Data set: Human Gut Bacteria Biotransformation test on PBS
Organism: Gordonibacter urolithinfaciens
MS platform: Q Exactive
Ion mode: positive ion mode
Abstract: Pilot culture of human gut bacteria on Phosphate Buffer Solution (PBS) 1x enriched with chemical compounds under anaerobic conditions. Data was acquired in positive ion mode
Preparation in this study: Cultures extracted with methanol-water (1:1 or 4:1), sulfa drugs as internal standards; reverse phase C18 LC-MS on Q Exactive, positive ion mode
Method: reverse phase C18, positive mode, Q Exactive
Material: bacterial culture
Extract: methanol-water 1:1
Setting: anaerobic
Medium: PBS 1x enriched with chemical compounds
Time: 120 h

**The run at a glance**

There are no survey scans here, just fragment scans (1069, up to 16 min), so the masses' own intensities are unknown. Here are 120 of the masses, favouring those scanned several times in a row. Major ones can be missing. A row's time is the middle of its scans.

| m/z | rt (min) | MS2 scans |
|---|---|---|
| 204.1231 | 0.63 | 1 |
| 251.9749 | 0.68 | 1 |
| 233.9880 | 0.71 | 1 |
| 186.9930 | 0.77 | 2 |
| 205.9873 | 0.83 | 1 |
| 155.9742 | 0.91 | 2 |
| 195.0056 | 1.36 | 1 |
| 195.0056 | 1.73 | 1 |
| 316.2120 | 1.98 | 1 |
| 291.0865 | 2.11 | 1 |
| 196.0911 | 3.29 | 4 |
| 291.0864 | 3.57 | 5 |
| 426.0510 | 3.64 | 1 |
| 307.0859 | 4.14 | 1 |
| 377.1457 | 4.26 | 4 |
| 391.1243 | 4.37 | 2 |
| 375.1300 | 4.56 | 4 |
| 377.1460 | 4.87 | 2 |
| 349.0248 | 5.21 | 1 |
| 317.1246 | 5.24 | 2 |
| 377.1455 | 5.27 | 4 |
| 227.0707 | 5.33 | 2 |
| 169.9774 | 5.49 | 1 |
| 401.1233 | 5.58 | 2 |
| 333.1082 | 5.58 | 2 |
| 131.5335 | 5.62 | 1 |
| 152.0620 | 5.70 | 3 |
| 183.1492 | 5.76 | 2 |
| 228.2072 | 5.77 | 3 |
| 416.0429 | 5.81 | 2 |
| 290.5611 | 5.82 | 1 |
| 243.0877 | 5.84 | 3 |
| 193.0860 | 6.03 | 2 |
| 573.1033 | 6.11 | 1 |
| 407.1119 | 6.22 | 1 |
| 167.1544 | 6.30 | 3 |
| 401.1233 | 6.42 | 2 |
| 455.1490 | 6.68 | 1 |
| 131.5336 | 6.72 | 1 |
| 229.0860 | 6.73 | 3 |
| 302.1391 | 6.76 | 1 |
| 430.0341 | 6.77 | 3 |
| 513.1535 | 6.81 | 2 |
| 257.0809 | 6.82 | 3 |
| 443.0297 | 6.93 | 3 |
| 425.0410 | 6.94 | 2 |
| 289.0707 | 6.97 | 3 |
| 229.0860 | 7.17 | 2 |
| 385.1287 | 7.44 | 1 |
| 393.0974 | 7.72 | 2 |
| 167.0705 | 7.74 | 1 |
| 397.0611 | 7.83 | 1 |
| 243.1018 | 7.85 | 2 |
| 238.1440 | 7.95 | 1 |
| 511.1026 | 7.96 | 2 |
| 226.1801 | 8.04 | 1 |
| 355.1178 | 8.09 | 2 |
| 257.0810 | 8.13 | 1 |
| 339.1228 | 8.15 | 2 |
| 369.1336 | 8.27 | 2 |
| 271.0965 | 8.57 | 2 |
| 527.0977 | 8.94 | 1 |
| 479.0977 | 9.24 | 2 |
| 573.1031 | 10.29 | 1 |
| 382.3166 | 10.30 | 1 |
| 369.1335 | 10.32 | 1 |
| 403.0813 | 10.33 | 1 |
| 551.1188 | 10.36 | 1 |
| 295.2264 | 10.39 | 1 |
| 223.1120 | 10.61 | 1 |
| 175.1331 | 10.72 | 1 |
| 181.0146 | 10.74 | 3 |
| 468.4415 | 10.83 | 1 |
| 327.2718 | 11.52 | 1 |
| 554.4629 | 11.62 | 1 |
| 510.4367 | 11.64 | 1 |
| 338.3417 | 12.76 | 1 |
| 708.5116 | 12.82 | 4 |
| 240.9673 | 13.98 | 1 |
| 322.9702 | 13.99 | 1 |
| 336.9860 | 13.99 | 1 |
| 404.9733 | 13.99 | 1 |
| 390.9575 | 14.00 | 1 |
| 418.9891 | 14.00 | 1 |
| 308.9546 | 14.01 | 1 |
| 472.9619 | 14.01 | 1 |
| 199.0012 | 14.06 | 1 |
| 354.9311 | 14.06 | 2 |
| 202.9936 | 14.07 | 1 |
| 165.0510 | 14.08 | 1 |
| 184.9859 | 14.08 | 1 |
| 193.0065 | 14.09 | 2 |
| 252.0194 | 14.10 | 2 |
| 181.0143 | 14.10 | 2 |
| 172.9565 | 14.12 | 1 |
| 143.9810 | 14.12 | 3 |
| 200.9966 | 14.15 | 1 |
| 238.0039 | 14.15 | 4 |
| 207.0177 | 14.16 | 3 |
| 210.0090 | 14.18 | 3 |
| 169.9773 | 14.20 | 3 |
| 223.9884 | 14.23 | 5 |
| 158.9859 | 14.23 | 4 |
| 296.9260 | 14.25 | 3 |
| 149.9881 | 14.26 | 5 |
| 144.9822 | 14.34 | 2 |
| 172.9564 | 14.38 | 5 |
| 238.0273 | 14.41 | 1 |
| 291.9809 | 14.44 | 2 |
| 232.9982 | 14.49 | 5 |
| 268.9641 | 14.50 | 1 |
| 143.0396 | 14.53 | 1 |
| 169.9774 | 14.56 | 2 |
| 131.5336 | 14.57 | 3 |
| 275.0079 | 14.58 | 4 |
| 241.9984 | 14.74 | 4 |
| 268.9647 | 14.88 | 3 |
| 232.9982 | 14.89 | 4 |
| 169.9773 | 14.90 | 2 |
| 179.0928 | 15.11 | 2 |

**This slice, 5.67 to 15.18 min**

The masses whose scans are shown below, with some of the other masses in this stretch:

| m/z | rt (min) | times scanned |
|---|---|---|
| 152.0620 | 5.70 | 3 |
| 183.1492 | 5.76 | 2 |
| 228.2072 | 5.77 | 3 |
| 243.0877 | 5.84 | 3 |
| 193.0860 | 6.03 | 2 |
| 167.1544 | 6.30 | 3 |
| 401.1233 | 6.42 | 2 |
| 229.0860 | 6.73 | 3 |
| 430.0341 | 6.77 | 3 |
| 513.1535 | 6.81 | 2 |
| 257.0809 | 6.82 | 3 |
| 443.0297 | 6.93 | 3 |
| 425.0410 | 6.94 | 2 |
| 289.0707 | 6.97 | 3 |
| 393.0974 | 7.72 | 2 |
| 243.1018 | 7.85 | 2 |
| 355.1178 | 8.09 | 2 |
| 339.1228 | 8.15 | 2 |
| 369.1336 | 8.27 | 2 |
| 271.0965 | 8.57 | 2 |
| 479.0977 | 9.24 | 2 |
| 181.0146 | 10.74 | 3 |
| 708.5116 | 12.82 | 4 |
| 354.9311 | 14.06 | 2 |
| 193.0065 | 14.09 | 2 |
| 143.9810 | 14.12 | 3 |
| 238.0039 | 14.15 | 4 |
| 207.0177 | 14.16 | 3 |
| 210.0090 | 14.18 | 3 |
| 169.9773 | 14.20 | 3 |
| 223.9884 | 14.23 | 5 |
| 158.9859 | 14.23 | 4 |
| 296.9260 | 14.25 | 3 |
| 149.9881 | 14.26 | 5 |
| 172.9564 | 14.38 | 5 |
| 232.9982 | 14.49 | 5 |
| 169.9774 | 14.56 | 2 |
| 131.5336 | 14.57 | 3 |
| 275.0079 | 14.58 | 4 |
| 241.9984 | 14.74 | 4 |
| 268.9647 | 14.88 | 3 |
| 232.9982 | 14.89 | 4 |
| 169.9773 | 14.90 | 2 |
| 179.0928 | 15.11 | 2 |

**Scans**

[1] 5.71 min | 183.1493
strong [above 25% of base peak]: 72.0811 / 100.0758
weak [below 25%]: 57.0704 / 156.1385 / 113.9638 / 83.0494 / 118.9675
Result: The ion is C10H19N2O+. Estimated probability 1.00.
Peaks:
- m/z 57.0704 C4H9+
- m/z 72.0811 C4H10N+
- m/z 83.0494 C5H7O+
- m/z 100.0758 C5H10NO+ loss of C5H9N
- m/z 156.1385 C9H18NO+ loss of HCN

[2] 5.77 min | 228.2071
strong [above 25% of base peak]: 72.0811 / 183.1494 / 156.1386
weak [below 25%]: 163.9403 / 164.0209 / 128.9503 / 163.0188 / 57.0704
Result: The ion is C12H26N3O+. Estimated probability 0.92.
Peaks:
- m/z 72.0811 C4H10N+
- m/z 156.1386 C9H18NO+ loss of C3H8N2
- m/z 183.1494 C10H19N2O+ loss of C2H7N

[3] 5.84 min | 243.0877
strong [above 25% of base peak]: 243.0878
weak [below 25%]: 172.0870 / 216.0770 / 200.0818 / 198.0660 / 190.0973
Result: lumichrome, C12H10N4O2, [M+H]+, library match (level 2). SMILES Cc1cc2nc3nc(O)nc(O)c3nc2cc1C. Compound class: Pteridines and derivatives.
Peaks:
- m/z 172.0870 C10H10N3+ loss of C2HNO2
- m/z 198.0660 C11H8N3O+ loss of CH3NO
- m/z 200.0818 C11H10N3O+ loss of HNCO
- m/z 216.0770 C11H10N3O2+ loss of HCN
- m/z 243.0878 precursor

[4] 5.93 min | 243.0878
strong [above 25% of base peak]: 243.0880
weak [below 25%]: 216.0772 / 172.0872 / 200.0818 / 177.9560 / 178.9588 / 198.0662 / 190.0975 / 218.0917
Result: lumichrome, C12H10N4O2, [M+H]+, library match (level 2). SMILES Cc1cc2nc3nc(O)nc(O)c3nc2cc1C. Compound class: Organoheterocyclic compounds / Pteridines and derivatives.
Peaks:
- m/z 172.0872 C10H10N3+ loss of C2HNO2
- m/z 198.0662 C11H8N3O+ loss of CH3NO
- m/z 200.0818 C11H10N3O+ loss of HNCO
- m/z 216.0772 C11H10N3O2+ loss of HCN
- m/z 243.0880 precursor

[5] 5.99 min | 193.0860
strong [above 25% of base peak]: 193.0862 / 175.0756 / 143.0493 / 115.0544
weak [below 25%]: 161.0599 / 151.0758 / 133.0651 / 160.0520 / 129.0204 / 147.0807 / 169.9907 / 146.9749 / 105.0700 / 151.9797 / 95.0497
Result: The ion is C11H13O3+. Estimated probability 1.00. Likely class: Cinnamic acids and derivatives.
Peaks:
- m/z 105.0700 C8H9+ loss of C3H4O3
- m/z 115.0544 C9H7+ loss of C2H6O3
- m/z 133.0651 C9H9O+ loss of C2H4O2
- m/z 143.0493 C10H7O+
- m/z 147.0807 C10H11O+ loss of CH2O2
- m/z 151.0758 C9H11O2+ loss of C2H2O
- m/z 161.0599 C10H9O2+ loss of CH4O
- m/z 175.0756 C11H11O2+ loss of H2O
- m/z 193.0862 precursor

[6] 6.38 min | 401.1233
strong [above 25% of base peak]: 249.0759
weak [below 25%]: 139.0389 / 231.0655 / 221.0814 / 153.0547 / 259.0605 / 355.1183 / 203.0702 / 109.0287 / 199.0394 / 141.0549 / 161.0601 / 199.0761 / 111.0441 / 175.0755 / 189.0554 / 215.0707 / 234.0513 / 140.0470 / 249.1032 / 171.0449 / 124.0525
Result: C21H21O8+; most likely C21H20O8 as [M+H]+. No structure assigned. Estimated probability 0.96.
Peaks:
- m/z 139.0389 C7H7O3+
- m/z 153.0547 C8H9O3+
- m/z 203.0702 C12H11O3+
- m/z 221.0814 C12H13O4+
- m/z 231.0655 C13H11O4+
- m/z 249.0759 C13H13O5+
- m/z 259.0605 C14H11O5+
- m/z 355.1183 C20H19O6+ loss of CH2O2

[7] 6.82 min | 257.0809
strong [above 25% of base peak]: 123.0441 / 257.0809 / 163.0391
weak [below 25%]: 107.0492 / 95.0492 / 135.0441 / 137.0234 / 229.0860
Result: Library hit: Dihydrodaidzein; C15H12O4; [M+H]+; O=C1c2ccc(O)cc2OCC1c1ccc(O)cc1. Belongs to Isoflavonoids.
Peaks:
- m/z 95.0492 C6H7O+ from *c1ccc(O)cc1
- m/z 107.0492 C7H7O+
- m/z 123.0441 C7H7O2+
- m/z 135.0441 C8H7O2+
- m/z 137.0234 C7H5O3+
- m/z 163.0391 C9H7O3+ from *C1COc2cc(O)ccc2C1=O
- m/z 229.0860 C14H13O3+ loss of CO
- m/z 257.0809 precursor

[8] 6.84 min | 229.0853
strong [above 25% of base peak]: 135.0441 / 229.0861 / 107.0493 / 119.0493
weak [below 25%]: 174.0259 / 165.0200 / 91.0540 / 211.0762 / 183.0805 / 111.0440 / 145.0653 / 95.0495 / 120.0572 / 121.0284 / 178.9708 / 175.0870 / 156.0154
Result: Putatively Resveratrol (C14H12O3, [M+H]+): Oc1ccc(C=Cc2cc(O)cc(O)c2)cc1 Isomers are not excluded. (Stilbenes).
Peaks:
- m/z 91.0540 C7H7+ benzyl/tropylium
- m/z 107.0493 C7H7O+
- m/z 111.0440 C6H7O2+ from *c1cc(O)cc(O)c1
- m/z 119.0493 C8H7O+ from *C=Cc1ccc(O)cc1
- m/z 135.0441 C8H7O2+ from *C=Cc1cc(O)cc(O)c1
- m/z 145.0653 C10H9O+ loss of C4H4O2
- m/z 183.0805 C13H11O+ loss of CH2O2
- m/z 211.0762 C14H11O2+ loss of H2O
- m/z 229.0861 precursor

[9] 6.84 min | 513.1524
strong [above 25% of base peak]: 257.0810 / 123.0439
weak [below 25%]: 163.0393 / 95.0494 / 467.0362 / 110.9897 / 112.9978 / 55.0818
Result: Appears at about the same time as scan 7, and together they fit one molecule, C15H12O4, as [M+H]+ there and [2M+H]+ here. The ion is then C30H25O8+.
Peaks:
- m/z 95.0494 C6H7O+
- m/z 123.0439 C7H7O2+
- m/z 163.0393 C9H7O3+
- m/z 257.0810 C15H13O4+

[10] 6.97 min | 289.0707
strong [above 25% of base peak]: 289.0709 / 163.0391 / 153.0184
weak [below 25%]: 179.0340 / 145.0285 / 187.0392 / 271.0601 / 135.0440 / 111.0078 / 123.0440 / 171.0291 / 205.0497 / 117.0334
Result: Level 2: Eriodictyol | C15H12O6 | [M+H]+ | O=C1CC(c2ccc(O)c(O)c2)Oc2cc(O)cc(O)c21 The isomer O=C1c2cc(O)cc(O)c2OCC1c1ccc(O)c(O)c1 fits about as well. Class: Phenylpropanoids and polyketides / Flavonoids.
Peaks:
- m/z 111.0078 C5H3O3+
- m/z 117.0334 C8H5O+
- m/z 123.0440 C7H7O2+
- m/z 135.0440 C8H7O2+
- m/z 145.0285 C9H5O2+
- m/z 153.0184 C7H5O4+
- m/z 163.0391 C9H7O3+
- m/z 171.0291 C7H7O5+
- m/z 179.0340 C9H7O4+
- m/z 187.0392 C11H7O3+
- m/z 205.0497 C11H9O4+ loss of C4H4O2
- m/z 271.0601 C15H11O5+ loss of H2O
- m/z 289.0709 precursor

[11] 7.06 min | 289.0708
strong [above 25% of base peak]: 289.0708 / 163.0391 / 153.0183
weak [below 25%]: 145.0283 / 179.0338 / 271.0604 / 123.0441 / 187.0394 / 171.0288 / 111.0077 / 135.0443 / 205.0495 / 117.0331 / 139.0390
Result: C15H12O6, seen as [M+H]+. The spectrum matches Eriodictyol, O=C1CC(c2ccc(O)c(O)c2)Oc2cc(O)cc(O)c21 (MSI level 2). Ambiguous: O=C1c2cc(O)cc(O)c2OCC1c1ccc(O)c(O)c1 fits too. Class: Flavonoids.
Peaks:
- m/z 111.0077 C5H3O3+
- m/z 117.0331 C8H5O+
- m/z 123.0441 C7H7O2+
- m/z 135.0443 C8H7O2+
- m/z 139.0390 C7H7O3+
- m/z 145.0283 C9H5O2+
- m/z 153.0183 C7H5O4+
- m/z 163.0391 C9H7O3+
- m/z 171.0288 C7H7O5+
- m/z 179.0338 C9H7O4+
- m/z 187.0394 C11H7O3+
- m/z 205.0495 C11H9O4+ loss of C4H4O2
- m/z 271.0604 C15H11O5+ loss of H2O
- m/z 289.0708 precursor

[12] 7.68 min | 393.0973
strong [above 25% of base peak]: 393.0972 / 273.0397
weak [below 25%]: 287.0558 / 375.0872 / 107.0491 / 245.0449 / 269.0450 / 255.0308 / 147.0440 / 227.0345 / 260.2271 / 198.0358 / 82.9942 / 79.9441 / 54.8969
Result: Ion formula probably C22H17O7+. Estimated probability 0.80.
Peaks:
- m/z 107.0491 C7H7O+
- m/z 147.0440 C9H7O2+
- m/z 227.0345 C13H7O4+
- m/z 245.0449 C13H9O5+
- m/z 269.0450 C15H9O5+
- m/z 273.0397 C14H9O6+
- m/z 287.0558 C15H11O6+
- m/z 375.0872 C22H15O6+ loss of H2O
- m/z 393.0972 precursor

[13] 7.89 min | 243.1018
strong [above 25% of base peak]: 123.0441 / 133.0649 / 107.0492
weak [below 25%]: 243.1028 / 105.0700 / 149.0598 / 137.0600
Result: Level 2: Equol | C15H14O3 | [M+H]+ | Oc1ccc(C2COc3cc(O)ccc3C2)cc1. Class: Phenylpropanoids and polyketides > Isoflavonoids.
Peaks:
- m/z 105.0700 C8H9+
- m/z 107.0492 C7H7O+ hydroxybenzyl
- m/z 123.0441 C7H7O2+
- m/z 133.0649 C9H9O+
- m/z 137.0600 C8H9O2+
- m/z 149.0598 C9H9O2+ from *C1COc2cc(O)ccc2C1
- m/z 243.1028 precursor

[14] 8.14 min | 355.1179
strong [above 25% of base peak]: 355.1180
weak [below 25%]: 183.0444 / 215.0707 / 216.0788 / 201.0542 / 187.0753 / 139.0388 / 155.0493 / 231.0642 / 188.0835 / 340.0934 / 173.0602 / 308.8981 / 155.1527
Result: C20H19O6+; most likely C20H18O6 as [M+H]+. No structure assigned. Estimated probability 0.92.
Peaks:
- m/z 139.0388 C7H7O3+
- m/z 155.0493 C11H7O+
- m/z 173.0602 C11H9O2+
- m/z 183.0444 C12H7O2+
- m/z 187.0753 C12H11O2+
- m/z 188.0835 C12H12O2+•
- m/z 201.0542 C12H9O3+
- m/z 215.0707 C13H11O3+
- m/z 216.0788 C13H12O3+•
- m/z 340.0934 C19H16O6+•
- m/z 355.1180 precursor

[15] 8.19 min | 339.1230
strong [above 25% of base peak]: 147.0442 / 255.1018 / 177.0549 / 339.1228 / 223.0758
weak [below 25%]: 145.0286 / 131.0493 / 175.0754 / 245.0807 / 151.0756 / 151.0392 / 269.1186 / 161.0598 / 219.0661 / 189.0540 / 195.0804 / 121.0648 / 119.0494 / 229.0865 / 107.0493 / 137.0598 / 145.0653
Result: C20H18O5, seen as [M+H]+. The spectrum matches Demethoxycurcumin, COc1cc(C=CC(=O)CC(=O)C=Cc2ccc(O)cc2)ccc1O (MSI level 2). Class: Phenylpropanoids and polyketides / Diarylheptanoids.
Peaks:
- m/z 107.0493 C7H7O+
- m/z 121.0648 C8H9O+ from *C=Cc1ccc(O)cc1
- m/z 131.0493 C9H7O+
- m/z 137.0598 C8H9O2+
- m/z 145.0286 C9H5O2+
- m/z 145.0653 C10H9O+
- m/z 147.0442 C9H7O2+ coumaroyl acylium
- m/z 151.0392 C8H7O3+
- m/z 151.0756 C9H11O2+
- m/z 161.0598 C10H9O2+ from *CC(=O)C=Cc1ccc(O)cc1
- m/z 175.0754 C11H11O2+
- m/z 177.0549 C10H9O3+ feruloyl acylium
- m/z 189.0540 C11H9O3+
- m/z 219.0661 C12H11O4+ from *C(=O)CC(=O)C=Cc1ccc(O)c(OC)c1
- m/z 223.0758 C15H11O2+
- m/z 229.0865 C14H13O3+
- m/z 245.0807 C14H13O4+ from *C=CC(=O)CC(=O)C=Cc1ccc(O)c(OC)c1
- m/z 255.1018 C16H15O3+ loss of C4H4O2
- m/z 339.1228 precursor

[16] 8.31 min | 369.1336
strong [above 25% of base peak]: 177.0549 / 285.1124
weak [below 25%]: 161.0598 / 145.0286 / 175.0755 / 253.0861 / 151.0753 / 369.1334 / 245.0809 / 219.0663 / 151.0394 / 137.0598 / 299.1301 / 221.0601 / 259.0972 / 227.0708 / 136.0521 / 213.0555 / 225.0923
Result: curcumin, C21H20O6, [M+H]+, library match (level 2). SMILES COc1cc(C=CC(=O)CC(=O)C=Cc2ccc(O)c(OC)c2)ccc1O Alternative with the same formula: COc1ccc(C=CC(=O)CC(=O)C=Cc2cccc(O)c2OC)cc1O. Compound class: Diarylheptanoids.
Peaks:
- m/z 137.0598 C8H9O2+
- m/z 145.0286 C9H5O2+
- m/z 151.0394 C8H7O3+
- m/z 151.0753 C9H11O2+
- m/z 161.0598 C10H9O2+
- m/z 175.0755 C11H11O2+
- m/z 177.0549 C10H9O3+
- m/z 213.0555 C13H9O3+
- m/z 219.0663 C12H11O4+
- m/z 221.0601 C15H9O2+
- m/z 245.0809 C14H13O4+
- m/z 253.0861 C16H13O3+
- m/z 259.0972 C15H15O4+
- m/z 285.1124 C17H17O4+ loss of C4H4O2
- m/z 369.1334 precursor

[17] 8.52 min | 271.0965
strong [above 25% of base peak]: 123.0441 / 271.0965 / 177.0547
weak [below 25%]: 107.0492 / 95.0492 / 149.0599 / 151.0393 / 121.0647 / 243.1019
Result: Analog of Dihydrodaidzein (O=C1c2ccc(O)cc2OCC1c1ccc(O)cc1); mass difference +14.0157, +CH2. So [M+H]+ of C16H14O4. Probably one more CH2 (methylated form or homolog); the site is not known. Treat the relationship as a lead only.
Peaks:
- m/z 95.0492 C6H7O+
- m/z 107.0492 C7H7O+
- m/z 121.0647 C8H9O+
- m/z 123.0441 C7H7O2+
- m/z 149.0599 C9H9O2+
- m/z 151.0393 C8H7O3+
- m/z 177.0547 C10H9O3+ loss of C6H6O
- m/z 243.1019 C15H15O3+ loss of CO
- m/z 271.0965 precursor

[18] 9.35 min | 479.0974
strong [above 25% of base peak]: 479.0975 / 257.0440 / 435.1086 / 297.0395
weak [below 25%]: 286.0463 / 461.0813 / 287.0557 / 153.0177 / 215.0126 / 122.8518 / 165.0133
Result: C25H19O10+; most likely C25H18O10 as [M+H]+. No structure assigned. Estimated probability 0.95.
Peaks:
- m/z 153.0177 C7H5O4+
- m/z 257.0440 C14H9O5+
- m/z 287.0557 C15H11O6+
- m/z 297.0395 C16H9O6+
- m/z 435.1086 C24H19O8+ loss of CO2
- m/z 479.0975 precursor
Chance of each structure for C25H18O10 [M+H]+:
- COc1cc(C2Oc3cc(O)c4c(=O)cc(-c5ccc(O)cc5)oc4c3OC2C(=O)O)ccc1O (in silico): 12%
- COc1cc(C2Oc3cc4oc(-c5ccc(O)cc5)cc(=O)c4c(O)c3OC2C(=O)O)ccc1O (in silico): 9%
- none of these: 79%

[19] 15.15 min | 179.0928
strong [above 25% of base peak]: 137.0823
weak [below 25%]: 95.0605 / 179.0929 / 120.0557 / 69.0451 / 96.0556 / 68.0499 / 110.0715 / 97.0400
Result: The ion is C8H11N4O+. Estimated probability 1.00.
Peaks:
- m/z 95.0605 C5H7N2+ loss of C3H4N2O
- m/z 120.0557 C6H6N3+ loss of C2H5NO
- m/z 137.0823 C6H9N4+ loss of C2H2O
- m/z 179.0929 precursor

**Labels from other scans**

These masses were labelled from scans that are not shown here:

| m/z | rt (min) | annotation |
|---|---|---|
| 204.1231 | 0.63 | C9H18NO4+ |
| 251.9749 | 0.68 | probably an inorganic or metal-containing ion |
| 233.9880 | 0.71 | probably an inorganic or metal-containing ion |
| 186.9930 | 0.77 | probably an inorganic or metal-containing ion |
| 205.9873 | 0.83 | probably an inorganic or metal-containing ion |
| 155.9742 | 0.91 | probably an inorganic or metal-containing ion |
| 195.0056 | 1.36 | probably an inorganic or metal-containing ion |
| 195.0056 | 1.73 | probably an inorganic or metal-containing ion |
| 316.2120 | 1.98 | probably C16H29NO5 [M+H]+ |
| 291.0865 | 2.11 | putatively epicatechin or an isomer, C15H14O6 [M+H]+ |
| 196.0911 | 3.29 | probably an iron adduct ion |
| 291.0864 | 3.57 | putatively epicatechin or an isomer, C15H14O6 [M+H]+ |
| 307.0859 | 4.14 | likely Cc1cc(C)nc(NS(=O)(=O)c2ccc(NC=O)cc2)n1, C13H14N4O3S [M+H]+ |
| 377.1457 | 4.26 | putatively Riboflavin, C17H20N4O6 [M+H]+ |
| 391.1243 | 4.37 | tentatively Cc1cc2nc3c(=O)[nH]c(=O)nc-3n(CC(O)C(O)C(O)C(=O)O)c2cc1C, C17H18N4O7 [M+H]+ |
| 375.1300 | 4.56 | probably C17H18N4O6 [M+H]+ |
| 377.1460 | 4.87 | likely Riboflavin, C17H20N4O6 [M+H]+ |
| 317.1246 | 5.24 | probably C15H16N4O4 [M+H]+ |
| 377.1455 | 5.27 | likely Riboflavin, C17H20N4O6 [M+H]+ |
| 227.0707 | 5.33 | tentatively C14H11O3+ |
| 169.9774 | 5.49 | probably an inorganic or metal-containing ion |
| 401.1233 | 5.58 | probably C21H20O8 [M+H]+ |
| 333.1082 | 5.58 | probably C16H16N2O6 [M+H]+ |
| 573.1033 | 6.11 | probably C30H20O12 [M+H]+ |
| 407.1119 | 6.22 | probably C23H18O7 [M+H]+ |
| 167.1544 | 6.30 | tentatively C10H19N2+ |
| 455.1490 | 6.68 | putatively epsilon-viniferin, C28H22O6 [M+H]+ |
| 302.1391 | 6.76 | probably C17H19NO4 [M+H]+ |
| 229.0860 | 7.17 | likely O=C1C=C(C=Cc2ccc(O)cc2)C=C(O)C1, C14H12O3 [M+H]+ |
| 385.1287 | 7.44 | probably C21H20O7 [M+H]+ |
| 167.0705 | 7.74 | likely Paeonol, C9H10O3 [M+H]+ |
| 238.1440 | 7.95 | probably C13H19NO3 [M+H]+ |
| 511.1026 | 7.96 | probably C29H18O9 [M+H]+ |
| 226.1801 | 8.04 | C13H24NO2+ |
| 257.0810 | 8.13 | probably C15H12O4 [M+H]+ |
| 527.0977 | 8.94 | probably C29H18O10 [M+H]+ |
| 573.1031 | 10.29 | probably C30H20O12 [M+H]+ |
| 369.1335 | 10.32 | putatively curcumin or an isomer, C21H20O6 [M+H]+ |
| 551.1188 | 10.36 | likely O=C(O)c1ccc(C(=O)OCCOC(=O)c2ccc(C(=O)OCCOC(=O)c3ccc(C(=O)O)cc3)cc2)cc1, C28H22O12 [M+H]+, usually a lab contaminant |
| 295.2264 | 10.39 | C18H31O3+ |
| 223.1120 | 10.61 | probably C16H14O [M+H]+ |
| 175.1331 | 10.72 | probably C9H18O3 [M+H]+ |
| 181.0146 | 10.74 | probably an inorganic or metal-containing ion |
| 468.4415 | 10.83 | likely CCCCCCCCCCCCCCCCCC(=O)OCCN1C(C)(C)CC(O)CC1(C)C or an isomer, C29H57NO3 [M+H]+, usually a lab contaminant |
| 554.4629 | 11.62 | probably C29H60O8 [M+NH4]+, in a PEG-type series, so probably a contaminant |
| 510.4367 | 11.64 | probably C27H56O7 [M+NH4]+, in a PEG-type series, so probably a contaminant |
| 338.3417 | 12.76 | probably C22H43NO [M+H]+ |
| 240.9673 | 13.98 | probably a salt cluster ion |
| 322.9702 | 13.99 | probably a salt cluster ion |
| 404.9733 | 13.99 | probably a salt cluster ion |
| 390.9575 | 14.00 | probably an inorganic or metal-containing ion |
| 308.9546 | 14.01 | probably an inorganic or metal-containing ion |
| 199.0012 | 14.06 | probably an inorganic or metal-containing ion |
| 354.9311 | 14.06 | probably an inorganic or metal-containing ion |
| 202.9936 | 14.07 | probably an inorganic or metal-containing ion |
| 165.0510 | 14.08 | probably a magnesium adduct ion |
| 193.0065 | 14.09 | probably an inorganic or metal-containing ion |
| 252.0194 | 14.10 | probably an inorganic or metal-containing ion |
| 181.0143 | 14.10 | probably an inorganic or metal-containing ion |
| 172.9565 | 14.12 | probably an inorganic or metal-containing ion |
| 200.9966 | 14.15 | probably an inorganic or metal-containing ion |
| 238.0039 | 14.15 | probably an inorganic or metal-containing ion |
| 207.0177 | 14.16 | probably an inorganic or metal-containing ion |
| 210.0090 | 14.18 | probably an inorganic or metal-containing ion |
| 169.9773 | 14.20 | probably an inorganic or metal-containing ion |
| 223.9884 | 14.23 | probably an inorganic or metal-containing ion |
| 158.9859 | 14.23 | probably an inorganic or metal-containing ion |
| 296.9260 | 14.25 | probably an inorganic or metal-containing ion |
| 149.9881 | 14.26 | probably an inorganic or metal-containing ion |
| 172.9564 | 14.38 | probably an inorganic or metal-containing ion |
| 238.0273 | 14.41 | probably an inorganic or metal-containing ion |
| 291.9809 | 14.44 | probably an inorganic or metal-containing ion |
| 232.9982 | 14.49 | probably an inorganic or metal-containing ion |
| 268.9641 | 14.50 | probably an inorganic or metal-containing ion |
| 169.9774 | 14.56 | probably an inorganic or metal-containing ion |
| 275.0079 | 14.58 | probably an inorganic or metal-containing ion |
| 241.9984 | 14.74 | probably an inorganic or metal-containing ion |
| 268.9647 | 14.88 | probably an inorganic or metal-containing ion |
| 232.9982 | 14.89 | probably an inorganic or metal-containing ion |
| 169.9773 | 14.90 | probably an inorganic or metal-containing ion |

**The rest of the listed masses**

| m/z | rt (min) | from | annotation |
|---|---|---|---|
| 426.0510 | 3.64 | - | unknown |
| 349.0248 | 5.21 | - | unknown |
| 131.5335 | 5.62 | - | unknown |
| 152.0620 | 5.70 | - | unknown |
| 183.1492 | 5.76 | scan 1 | C10H19N2O+ |
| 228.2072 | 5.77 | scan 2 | C12H26N3O+ |
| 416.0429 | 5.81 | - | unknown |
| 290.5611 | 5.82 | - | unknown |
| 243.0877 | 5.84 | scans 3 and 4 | putatively lumichrome, C12H10N4O2 [M+H]+ |
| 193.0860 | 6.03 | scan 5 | C11H13O3+ |
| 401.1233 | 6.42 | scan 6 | probably C21H20O8 [M+H]+ |
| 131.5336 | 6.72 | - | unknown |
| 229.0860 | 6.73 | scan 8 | putatively Resveratrol, C14H12O3 [M+H]+ |
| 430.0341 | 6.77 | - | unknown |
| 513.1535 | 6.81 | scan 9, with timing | probably [2M+H]+ of the molecule that gives 257.0809 (putatively Dihydrodaidzein) |
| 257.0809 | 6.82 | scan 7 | putatively Dihydrodaidzein, C15H12O4 [M+H]+ |
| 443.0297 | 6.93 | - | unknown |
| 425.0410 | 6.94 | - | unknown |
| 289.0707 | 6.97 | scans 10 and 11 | putatively Eriodictyol or an isomer, C15H12O6 [M+H]+ |
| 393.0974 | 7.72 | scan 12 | tentatively C22H17O7+ |
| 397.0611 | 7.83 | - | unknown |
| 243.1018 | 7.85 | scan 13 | putatively Equol, C15H14O3 [M+H]+ |
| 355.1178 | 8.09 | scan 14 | probably C20H18O6 [M+H]+ |
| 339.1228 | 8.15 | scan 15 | putatively Demethoxycurcumin, C20H18O5 [M+H]+ |
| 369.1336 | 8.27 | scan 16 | putatively curcumin or an isomer, C21H20O6 [M+H]+ |
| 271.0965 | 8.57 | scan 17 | probably C16H14O4 [M+H]+ |
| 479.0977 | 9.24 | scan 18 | probably C25H18O10 [M+H]+ |
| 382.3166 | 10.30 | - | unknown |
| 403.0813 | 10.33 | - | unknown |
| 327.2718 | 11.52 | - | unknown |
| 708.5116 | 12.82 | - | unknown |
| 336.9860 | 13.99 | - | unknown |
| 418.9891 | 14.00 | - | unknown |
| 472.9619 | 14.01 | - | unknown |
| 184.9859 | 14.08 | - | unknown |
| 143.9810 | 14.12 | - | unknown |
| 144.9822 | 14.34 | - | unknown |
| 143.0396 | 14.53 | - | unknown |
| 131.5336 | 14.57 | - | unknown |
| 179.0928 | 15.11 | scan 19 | C8H11N4O+ |

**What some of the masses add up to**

- At 6.82 min, 2 masses probably come from one molecule, putatively Dihydrodaidzein (C15H12O4): 257.0809 [M+H]+ and 513.1535 [2M+H]+.